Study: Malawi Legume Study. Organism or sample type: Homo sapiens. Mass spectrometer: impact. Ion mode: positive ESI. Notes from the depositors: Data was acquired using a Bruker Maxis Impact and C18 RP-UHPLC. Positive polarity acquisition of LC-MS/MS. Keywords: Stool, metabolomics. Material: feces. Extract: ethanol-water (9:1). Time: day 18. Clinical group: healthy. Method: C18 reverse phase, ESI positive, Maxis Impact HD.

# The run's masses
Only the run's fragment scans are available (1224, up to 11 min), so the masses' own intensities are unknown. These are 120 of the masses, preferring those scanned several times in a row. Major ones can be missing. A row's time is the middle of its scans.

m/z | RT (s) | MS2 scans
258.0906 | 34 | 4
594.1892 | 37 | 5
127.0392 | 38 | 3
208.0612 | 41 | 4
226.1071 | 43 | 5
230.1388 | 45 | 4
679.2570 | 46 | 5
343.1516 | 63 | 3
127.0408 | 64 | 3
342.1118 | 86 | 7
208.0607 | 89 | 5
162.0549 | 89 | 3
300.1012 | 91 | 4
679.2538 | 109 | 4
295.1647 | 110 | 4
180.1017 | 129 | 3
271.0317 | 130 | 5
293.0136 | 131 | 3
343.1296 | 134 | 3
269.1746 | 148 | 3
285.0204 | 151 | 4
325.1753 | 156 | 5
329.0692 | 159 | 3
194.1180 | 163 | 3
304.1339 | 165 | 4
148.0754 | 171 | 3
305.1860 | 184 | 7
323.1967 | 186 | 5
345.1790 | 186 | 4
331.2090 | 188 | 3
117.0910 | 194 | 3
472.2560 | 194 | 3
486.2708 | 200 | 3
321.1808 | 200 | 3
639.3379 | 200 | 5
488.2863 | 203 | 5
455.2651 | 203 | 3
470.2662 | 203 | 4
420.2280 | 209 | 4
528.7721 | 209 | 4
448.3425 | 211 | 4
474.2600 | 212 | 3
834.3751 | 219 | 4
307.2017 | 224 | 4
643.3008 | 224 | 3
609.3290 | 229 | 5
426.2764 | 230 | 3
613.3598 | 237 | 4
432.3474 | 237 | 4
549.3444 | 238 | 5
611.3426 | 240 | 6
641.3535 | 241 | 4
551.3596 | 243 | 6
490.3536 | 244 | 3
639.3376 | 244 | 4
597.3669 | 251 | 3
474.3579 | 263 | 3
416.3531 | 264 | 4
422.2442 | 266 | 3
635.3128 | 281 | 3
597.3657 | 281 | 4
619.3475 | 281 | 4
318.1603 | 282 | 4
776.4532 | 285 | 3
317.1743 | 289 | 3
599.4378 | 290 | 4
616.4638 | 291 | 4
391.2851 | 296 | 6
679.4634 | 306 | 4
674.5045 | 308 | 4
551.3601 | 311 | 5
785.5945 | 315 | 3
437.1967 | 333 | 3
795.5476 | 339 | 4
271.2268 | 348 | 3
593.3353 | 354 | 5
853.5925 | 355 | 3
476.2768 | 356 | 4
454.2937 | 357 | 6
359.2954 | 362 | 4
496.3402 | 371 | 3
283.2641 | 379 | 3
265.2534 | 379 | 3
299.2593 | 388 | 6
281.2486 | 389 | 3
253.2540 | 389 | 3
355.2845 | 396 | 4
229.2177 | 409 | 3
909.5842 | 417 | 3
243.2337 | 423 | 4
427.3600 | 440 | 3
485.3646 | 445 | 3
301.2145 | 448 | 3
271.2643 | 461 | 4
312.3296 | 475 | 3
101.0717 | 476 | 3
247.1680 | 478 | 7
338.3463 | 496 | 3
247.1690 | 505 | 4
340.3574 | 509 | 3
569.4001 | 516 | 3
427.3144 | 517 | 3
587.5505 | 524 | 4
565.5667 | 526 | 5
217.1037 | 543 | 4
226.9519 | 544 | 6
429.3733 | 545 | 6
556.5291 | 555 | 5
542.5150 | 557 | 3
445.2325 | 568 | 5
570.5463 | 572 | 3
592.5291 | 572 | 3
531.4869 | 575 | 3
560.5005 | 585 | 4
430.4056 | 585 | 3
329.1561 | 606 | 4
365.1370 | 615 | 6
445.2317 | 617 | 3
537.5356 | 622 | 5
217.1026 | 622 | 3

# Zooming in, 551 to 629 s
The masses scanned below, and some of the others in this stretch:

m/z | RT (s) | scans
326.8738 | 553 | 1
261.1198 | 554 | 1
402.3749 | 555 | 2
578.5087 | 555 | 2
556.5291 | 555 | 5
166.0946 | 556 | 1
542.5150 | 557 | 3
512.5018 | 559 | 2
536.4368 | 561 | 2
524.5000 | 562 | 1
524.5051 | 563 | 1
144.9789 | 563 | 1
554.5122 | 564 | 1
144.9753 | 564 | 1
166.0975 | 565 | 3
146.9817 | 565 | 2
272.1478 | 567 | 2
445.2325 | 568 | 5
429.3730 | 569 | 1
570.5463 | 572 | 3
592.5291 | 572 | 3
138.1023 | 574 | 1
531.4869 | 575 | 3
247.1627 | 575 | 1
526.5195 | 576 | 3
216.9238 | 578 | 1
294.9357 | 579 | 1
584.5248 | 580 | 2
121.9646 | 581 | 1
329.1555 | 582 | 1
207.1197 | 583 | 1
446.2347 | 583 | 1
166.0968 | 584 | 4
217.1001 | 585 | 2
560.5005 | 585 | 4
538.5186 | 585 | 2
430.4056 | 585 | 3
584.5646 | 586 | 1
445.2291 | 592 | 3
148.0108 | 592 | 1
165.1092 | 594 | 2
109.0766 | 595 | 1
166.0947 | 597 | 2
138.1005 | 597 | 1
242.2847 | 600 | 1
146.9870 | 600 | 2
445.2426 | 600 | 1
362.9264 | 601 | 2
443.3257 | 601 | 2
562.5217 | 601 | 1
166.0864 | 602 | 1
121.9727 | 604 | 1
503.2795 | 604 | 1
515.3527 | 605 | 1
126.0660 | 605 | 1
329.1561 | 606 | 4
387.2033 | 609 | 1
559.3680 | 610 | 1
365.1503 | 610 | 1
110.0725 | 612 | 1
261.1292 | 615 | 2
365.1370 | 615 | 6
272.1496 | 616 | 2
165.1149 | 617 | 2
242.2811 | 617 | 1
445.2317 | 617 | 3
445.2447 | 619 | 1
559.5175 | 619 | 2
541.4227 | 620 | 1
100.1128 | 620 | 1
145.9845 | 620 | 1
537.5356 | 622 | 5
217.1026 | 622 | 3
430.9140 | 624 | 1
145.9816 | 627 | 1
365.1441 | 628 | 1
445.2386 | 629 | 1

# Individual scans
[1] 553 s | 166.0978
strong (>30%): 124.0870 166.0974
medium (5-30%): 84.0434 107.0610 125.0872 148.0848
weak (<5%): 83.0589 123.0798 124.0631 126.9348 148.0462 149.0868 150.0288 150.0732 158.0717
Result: Ion C8H12N3O+, likely [M+H]+ of C8H11N3O; structure open.
Structure candidates for C8H11N3O [M+H]+, most likely first:
- N-(2,5-dimethylpyrimidin-4-yl)acetamide, CC(=O)Nc1nc(C)ncc1C (in silico) (0.09)
- CC(=O)Nc1cnc(C)nc1C (in silico) (0.04)
- CC(=O)Nc1nc(C)cnc1C (in silico) (0.04)
- none of these (0.83)

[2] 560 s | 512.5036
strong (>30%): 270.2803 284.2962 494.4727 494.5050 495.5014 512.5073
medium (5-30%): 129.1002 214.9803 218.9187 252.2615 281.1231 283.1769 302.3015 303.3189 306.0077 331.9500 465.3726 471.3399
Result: Best ion formula, uncertain: C32H66NO3+. Much of the strong signal is not assigned to this ion.

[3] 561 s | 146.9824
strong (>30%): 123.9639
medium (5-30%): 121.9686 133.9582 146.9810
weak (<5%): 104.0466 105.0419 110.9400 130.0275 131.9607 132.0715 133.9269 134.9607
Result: Likely inorganic or metal-containing ion.

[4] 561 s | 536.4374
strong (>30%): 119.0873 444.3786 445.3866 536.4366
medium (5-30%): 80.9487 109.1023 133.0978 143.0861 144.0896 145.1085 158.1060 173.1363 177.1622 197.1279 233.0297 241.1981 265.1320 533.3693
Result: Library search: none. No formula scored well. Fragments with one fitting formula: 143.0861 C11H11+, 109.1023 C8H13+.

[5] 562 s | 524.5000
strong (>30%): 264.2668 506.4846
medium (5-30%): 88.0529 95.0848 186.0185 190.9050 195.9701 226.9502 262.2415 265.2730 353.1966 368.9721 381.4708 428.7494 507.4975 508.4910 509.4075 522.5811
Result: Ion C33H66NO3+, likely [M+H]+ of C33H65NO3; structure open. A better scan would help confirm this.

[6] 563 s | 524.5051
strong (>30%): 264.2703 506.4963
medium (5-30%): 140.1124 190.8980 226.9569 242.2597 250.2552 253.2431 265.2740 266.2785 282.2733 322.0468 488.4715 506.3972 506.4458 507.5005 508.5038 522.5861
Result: Assigned ions: 506.4963 C33H64NO2+, 264.2703 C18H34N+. Ion C33H66NO3+, likely [M+H]+ of C33H65NO3; structure open.

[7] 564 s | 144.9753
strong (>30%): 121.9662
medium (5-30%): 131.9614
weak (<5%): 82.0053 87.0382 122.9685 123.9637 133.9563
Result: Likely inorganic or metal-containing ion.

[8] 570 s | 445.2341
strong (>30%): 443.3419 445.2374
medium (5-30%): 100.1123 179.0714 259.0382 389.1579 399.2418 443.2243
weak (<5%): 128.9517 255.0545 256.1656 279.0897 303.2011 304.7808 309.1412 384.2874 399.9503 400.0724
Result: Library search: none. No formula scored well. Fragments with one fitting formula: 100.1123 C6H14N+.

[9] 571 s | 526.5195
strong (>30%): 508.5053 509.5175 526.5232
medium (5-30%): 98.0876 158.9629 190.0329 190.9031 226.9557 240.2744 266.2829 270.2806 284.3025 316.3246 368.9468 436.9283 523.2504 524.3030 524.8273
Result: Best ion formula, uncertain: C33H68NO3+.

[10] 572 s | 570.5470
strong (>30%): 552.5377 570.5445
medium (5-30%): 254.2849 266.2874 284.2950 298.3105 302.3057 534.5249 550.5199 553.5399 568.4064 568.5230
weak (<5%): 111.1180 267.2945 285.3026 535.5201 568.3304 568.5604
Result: Assigned ions: 552.5377 C35H70NO3+, 534.5249 C35H68NO2+, 284.2950 C18H38NO+. Ion C35H72NO4+, likely [M+H]+ of C35H71NO4; structure open.

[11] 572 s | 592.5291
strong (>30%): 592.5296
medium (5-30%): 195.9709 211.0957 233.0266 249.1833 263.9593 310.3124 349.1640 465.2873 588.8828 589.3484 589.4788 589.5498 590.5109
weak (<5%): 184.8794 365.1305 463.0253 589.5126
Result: Elutes with scan 10, and together they fit one molecule, C35H71NO4, as [M+H]+ there and [M+Na]+ here. Going by this scan only: Best ion formula, uncertain: C37H70NO4+. A better scan would help confirm this.

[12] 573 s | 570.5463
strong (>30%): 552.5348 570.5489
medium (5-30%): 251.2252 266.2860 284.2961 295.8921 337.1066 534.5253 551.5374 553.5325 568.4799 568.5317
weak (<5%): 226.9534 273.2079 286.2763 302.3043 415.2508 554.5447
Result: Peaks explained: 552.5348 C35H70NO3+, 284.2961 C18H38NO+. Likely the lipid Cer 35:0;O3 (C35H71NO4, [M+H]+).

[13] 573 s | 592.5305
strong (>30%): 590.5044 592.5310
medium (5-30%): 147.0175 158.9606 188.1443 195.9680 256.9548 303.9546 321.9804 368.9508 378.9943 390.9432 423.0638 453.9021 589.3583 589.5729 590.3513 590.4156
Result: Comes out with scan 12, and the two masses fit one molecule, C35H71NO4, as [M+H]+ there and [M+Na]+ here. From this scan alone: Best ion formula, uncertain: C37H70NO4+. A better scan would help confirm this.

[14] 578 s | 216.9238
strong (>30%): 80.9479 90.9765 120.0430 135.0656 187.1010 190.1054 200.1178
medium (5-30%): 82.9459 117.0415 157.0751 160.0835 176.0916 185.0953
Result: Best ion formula, uncertain: C5H4Cl3O3+. A better scan would help confirm this.

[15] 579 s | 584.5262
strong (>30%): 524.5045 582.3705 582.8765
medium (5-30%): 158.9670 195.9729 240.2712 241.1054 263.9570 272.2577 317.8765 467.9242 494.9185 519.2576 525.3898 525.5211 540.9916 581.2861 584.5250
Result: Assigned ions: 525.5211 C34H69O3+, 524.5045 C33H66NO3+, 272.2577 C16H34NO2+. Best ion formula, uncertain: C35H70NO5+. Much of the strong signal is not assigned to this ion.

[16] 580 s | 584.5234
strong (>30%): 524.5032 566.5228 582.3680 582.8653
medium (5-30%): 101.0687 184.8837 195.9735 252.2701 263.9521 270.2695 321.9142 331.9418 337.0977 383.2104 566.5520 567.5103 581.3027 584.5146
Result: Best ion formula, uncertain: C35H70NO5+. A better scan would help confirm this. Much of the strong signal is not assigned to this ion.

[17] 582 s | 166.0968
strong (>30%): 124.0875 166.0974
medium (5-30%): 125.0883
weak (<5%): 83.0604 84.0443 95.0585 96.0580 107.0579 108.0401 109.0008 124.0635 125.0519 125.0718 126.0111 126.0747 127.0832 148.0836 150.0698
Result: Ion C8H12N3O+, likely [M+H]+ of C8H11N3O; structure open.
Structure candidates for C8H11N3O [M+H]+, most likely first:
- CC(=O)Nc1ccc(C)c(N)n1 (in silico) (0.08)
- CC(=O)Nc1cc(C)cc(N)n1 (in silico) (0.04)
- CC(=O)Nc1nc(N)ccc1C (in silico) (0.03)
- none of these (0.85)

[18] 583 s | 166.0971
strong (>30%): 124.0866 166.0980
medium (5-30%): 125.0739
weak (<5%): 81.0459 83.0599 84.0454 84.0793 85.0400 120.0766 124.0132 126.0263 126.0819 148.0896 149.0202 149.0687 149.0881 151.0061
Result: Best ion formula, uncertain: C8H12N3O+. A better scan would help confirm this.
Structure candidates for C8H11N3O [M+H]+, most likely first:
- CC(=O)Nc1cnc(C)nc1C (in silico) (0.05)
- N-(2,5-dimethylpyrimidin-4-yl)acetamide, CC(=O)Nc1nc(C)ncc1C (in silico) (0.04)
- N-(4,6-dimethylpyrimidin-2-yl)acetamide, CC(=O)Nc1nc(C)cc(C)n1 (0.04)
- 1-(4,6-dimethyl-1,3,5-triazin-2-yl)propan-2-one, CC(=O)Cc1nc(C)nc(C)n1 (0.04)
- none of these (0.83)

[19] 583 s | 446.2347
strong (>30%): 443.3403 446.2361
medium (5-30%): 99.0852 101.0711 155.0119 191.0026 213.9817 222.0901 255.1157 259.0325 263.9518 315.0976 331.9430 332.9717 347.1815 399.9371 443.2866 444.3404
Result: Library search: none. No formula scored well. Fragments with one fitting formula: 101.0711 C4H9N2O+.

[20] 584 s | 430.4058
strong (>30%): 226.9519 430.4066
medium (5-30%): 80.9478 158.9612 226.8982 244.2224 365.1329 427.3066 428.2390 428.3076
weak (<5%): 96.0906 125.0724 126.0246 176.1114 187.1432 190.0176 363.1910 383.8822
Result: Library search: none. No formula scored well.

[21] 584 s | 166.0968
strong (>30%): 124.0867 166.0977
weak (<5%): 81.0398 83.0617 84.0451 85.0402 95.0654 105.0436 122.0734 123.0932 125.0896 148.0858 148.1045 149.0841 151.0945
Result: Ion C8H12N3O+, likely [M+H]+ of C8H11N3O; structure open.
Structure candidates for C8H11N3O [M+H]+, most likely first:
- CC(=O)Nc1ccc(C)c(N)n1 (in silico) (0.08)
- CC(=O)Nc1cc(C)cc(N)n1 (in silico) (0.04)
- CC(=O)Nc1nc(N)ccc1C (in silico) (0.03)
- none of these (0.85)

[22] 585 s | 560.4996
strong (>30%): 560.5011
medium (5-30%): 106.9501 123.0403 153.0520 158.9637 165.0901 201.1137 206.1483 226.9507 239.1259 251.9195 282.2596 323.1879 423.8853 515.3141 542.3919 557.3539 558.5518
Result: Best ion formula, uncertain: C36H66NO3+. A better scan would help confirm this.

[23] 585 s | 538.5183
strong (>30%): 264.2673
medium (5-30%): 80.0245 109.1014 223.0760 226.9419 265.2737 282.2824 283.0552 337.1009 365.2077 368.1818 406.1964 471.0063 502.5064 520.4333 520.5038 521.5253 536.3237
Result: Peaks explained: 264.2673 C18H34N+, 109.1014 C8H13+. Fragments are those of a ceramide. Mass fits Cer 18:1;O2/16:0, C34H67NO3, as [M+H]+.

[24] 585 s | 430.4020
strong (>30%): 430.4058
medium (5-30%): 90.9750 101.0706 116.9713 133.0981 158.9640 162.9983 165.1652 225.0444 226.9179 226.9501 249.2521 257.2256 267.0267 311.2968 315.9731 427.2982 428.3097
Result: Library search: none. No formula scored well. Fragments with one fitting formula: 165.1652 C12H21+, 101.0706 C4H9N2O+.

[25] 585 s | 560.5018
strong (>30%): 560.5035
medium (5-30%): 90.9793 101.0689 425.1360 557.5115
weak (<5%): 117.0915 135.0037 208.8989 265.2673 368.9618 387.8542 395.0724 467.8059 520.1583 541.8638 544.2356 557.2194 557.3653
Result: Comes out with scan 23, and together they fit one molecule, C34H67NO3, as [M+H]+ there and [M+Na]+ here. Going by this scan only: Best ion formula, uncertain: C36H66NO3+. A better scan would help confirm this.

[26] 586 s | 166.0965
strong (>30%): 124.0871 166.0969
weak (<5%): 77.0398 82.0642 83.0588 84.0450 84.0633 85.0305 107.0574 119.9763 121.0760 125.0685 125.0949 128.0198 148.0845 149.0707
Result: Assigned product ions: 124.0871 C6H10N3+, 84.0450 C4H6NO+. Ion C8H12N3O+, likely [M+H]+ of C8H11N3O; structure open.
Structure candidates for C8H11N3O [M+H]+, most likely first:
- CC(=O)Nc1ccc(C)c(N)n1 (in silico) (0.08)
- CC(=O)Nc1cc(C)cc(N)n1 (in silico) (0.04)
- CC(=O)Nc1nc(N)ccc1C (in silico) (0.03)
- none of these (0.85)

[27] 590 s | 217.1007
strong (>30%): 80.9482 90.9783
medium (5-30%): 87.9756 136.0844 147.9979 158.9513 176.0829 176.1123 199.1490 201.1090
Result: Likely inorganic or metal-containing ion. A better scan would help confirm this.

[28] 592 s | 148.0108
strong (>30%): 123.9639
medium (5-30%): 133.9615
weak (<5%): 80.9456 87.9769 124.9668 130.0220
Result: Likely inorganic or metal-containing ion.

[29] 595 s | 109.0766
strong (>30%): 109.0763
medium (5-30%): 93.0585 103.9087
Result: Best ion formula, uncertain: C6H9N2+. A better scan would help confirm this.

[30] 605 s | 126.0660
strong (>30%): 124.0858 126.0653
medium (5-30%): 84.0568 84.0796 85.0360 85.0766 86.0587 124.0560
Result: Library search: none. No formula scored well.

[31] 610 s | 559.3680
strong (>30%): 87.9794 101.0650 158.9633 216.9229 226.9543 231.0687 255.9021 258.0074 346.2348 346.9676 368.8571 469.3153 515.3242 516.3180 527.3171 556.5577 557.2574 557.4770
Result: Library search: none. No formula scored well.

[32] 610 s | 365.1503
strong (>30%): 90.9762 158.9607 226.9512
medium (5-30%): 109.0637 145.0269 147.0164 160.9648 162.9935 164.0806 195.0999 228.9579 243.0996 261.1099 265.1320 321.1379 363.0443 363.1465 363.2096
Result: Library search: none. No formula scored well.

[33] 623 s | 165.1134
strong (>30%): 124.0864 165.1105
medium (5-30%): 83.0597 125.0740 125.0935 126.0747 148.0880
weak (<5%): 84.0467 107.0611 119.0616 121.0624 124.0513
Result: Composition C8H13N4+; not identified further.

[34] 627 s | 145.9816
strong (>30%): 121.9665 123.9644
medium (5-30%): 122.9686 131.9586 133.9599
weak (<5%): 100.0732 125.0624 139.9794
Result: Likely inorganic or metal-containing ion.

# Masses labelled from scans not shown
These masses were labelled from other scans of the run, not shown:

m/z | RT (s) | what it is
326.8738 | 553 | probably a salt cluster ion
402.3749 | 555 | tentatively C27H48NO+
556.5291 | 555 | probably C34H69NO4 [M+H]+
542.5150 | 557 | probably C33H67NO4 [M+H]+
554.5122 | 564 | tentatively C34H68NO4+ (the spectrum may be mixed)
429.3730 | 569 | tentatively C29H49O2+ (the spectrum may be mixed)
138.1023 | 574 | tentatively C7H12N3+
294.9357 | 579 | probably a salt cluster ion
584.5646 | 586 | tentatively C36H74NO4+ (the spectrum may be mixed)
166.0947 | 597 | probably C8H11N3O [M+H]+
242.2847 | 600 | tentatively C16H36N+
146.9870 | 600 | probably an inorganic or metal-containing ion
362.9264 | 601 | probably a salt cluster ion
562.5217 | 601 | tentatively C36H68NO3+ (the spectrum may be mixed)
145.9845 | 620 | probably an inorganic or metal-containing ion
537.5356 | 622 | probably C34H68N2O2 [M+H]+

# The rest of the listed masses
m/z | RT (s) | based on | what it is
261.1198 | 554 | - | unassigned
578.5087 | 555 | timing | probably [M+Na]+ of the molecule that gives 556.5291 (C34H69NO4)
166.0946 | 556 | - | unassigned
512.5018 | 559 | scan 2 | tentatively C32H66NO3+ (the spectrum may be mixed)
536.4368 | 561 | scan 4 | unassigned
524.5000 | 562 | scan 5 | probably C33H65NO3 [M+H]+
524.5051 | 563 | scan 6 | probably C33H65NO3 [M+H]+
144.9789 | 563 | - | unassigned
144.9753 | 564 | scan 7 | probably an inorganic or metal-containing ion
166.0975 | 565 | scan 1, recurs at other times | probably C8H11N3O [M+H]+ (perhaps background, or a peak's tail)
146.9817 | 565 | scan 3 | probably an inorganic or metal-containing ion
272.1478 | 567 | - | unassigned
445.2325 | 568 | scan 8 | unassigned
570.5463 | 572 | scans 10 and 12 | likely Cer 35:0;O3, C35H71NO4 [M+H]+
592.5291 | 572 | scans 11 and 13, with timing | tentatively C37H70NO4+, though it may just be [M+Na]+ of the molecule that gives 570.5463 (likely Cer 35:0;O3)
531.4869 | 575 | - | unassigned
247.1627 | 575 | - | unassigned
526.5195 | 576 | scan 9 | tentatively C33H68NO3+
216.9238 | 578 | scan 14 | tentatively C5H4Cl3O3+
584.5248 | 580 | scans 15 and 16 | tentatively C35H70NO5+ (the spectrum may be mixed)
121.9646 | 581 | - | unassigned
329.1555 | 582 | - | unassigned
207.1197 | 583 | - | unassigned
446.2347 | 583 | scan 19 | unassigned
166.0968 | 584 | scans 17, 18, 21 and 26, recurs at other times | probably C8H11N3O [M+H]+ (perhaps background, or a peak's tail)
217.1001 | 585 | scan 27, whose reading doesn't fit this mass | unassigned
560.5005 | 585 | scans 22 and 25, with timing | tentatively C36H66NO3+, though it may just be [M+Na]+ of the molecule that gives 538.5186 (Cer 18:1;O2/16:0)
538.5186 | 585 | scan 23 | Cer 18:1;O2/16:0, C34H67NO3 [M+H]+
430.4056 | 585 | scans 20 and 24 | unassigned
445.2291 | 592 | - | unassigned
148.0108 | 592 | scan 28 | probably an inorganic or metal-containing ion
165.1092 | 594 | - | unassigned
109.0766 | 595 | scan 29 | tentatively C6H9N2+
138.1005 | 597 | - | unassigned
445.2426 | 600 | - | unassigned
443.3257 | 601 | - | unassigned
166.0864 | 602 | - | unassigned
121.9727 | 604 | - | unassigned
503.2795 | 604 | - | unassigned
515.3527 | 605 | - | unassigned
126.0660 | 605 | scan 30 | unassigned
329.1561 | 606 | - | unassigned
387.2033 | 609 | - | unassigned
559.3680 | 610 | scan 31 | unassigned
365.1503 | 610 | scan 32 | unassigned
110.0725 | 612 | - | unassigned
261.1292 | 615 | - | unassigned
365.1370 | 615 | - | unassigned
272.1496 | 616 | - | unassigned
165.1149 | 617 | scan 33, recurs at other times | C8H13N4+ (perhaps background, or a peak's tail)
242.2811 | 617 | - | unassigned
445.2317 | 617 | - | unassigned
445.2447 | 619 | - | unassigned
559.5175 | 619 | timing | probably [M+Na]+ of the molecule that gives 537.5356 (C34H68N2O2)
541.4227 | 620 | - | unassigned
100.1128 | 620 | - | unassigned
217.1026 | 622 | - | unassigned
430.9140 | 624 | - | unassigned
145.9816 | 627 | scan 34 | probably an inorganic or metal-containing ion
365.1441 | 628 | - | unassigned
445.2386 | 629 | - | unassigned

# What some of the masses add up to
- At 555 s, 2 masses probably come from one molecule, C34H69NO4: 556.5291 [M+H]+ and 578.5087 [M+Na]+.
- At 622 s, 2 masses probably come from one molecule, C34H68N2O2: 537.5356 [M+H]+ and 559.5175 [M+Na]+.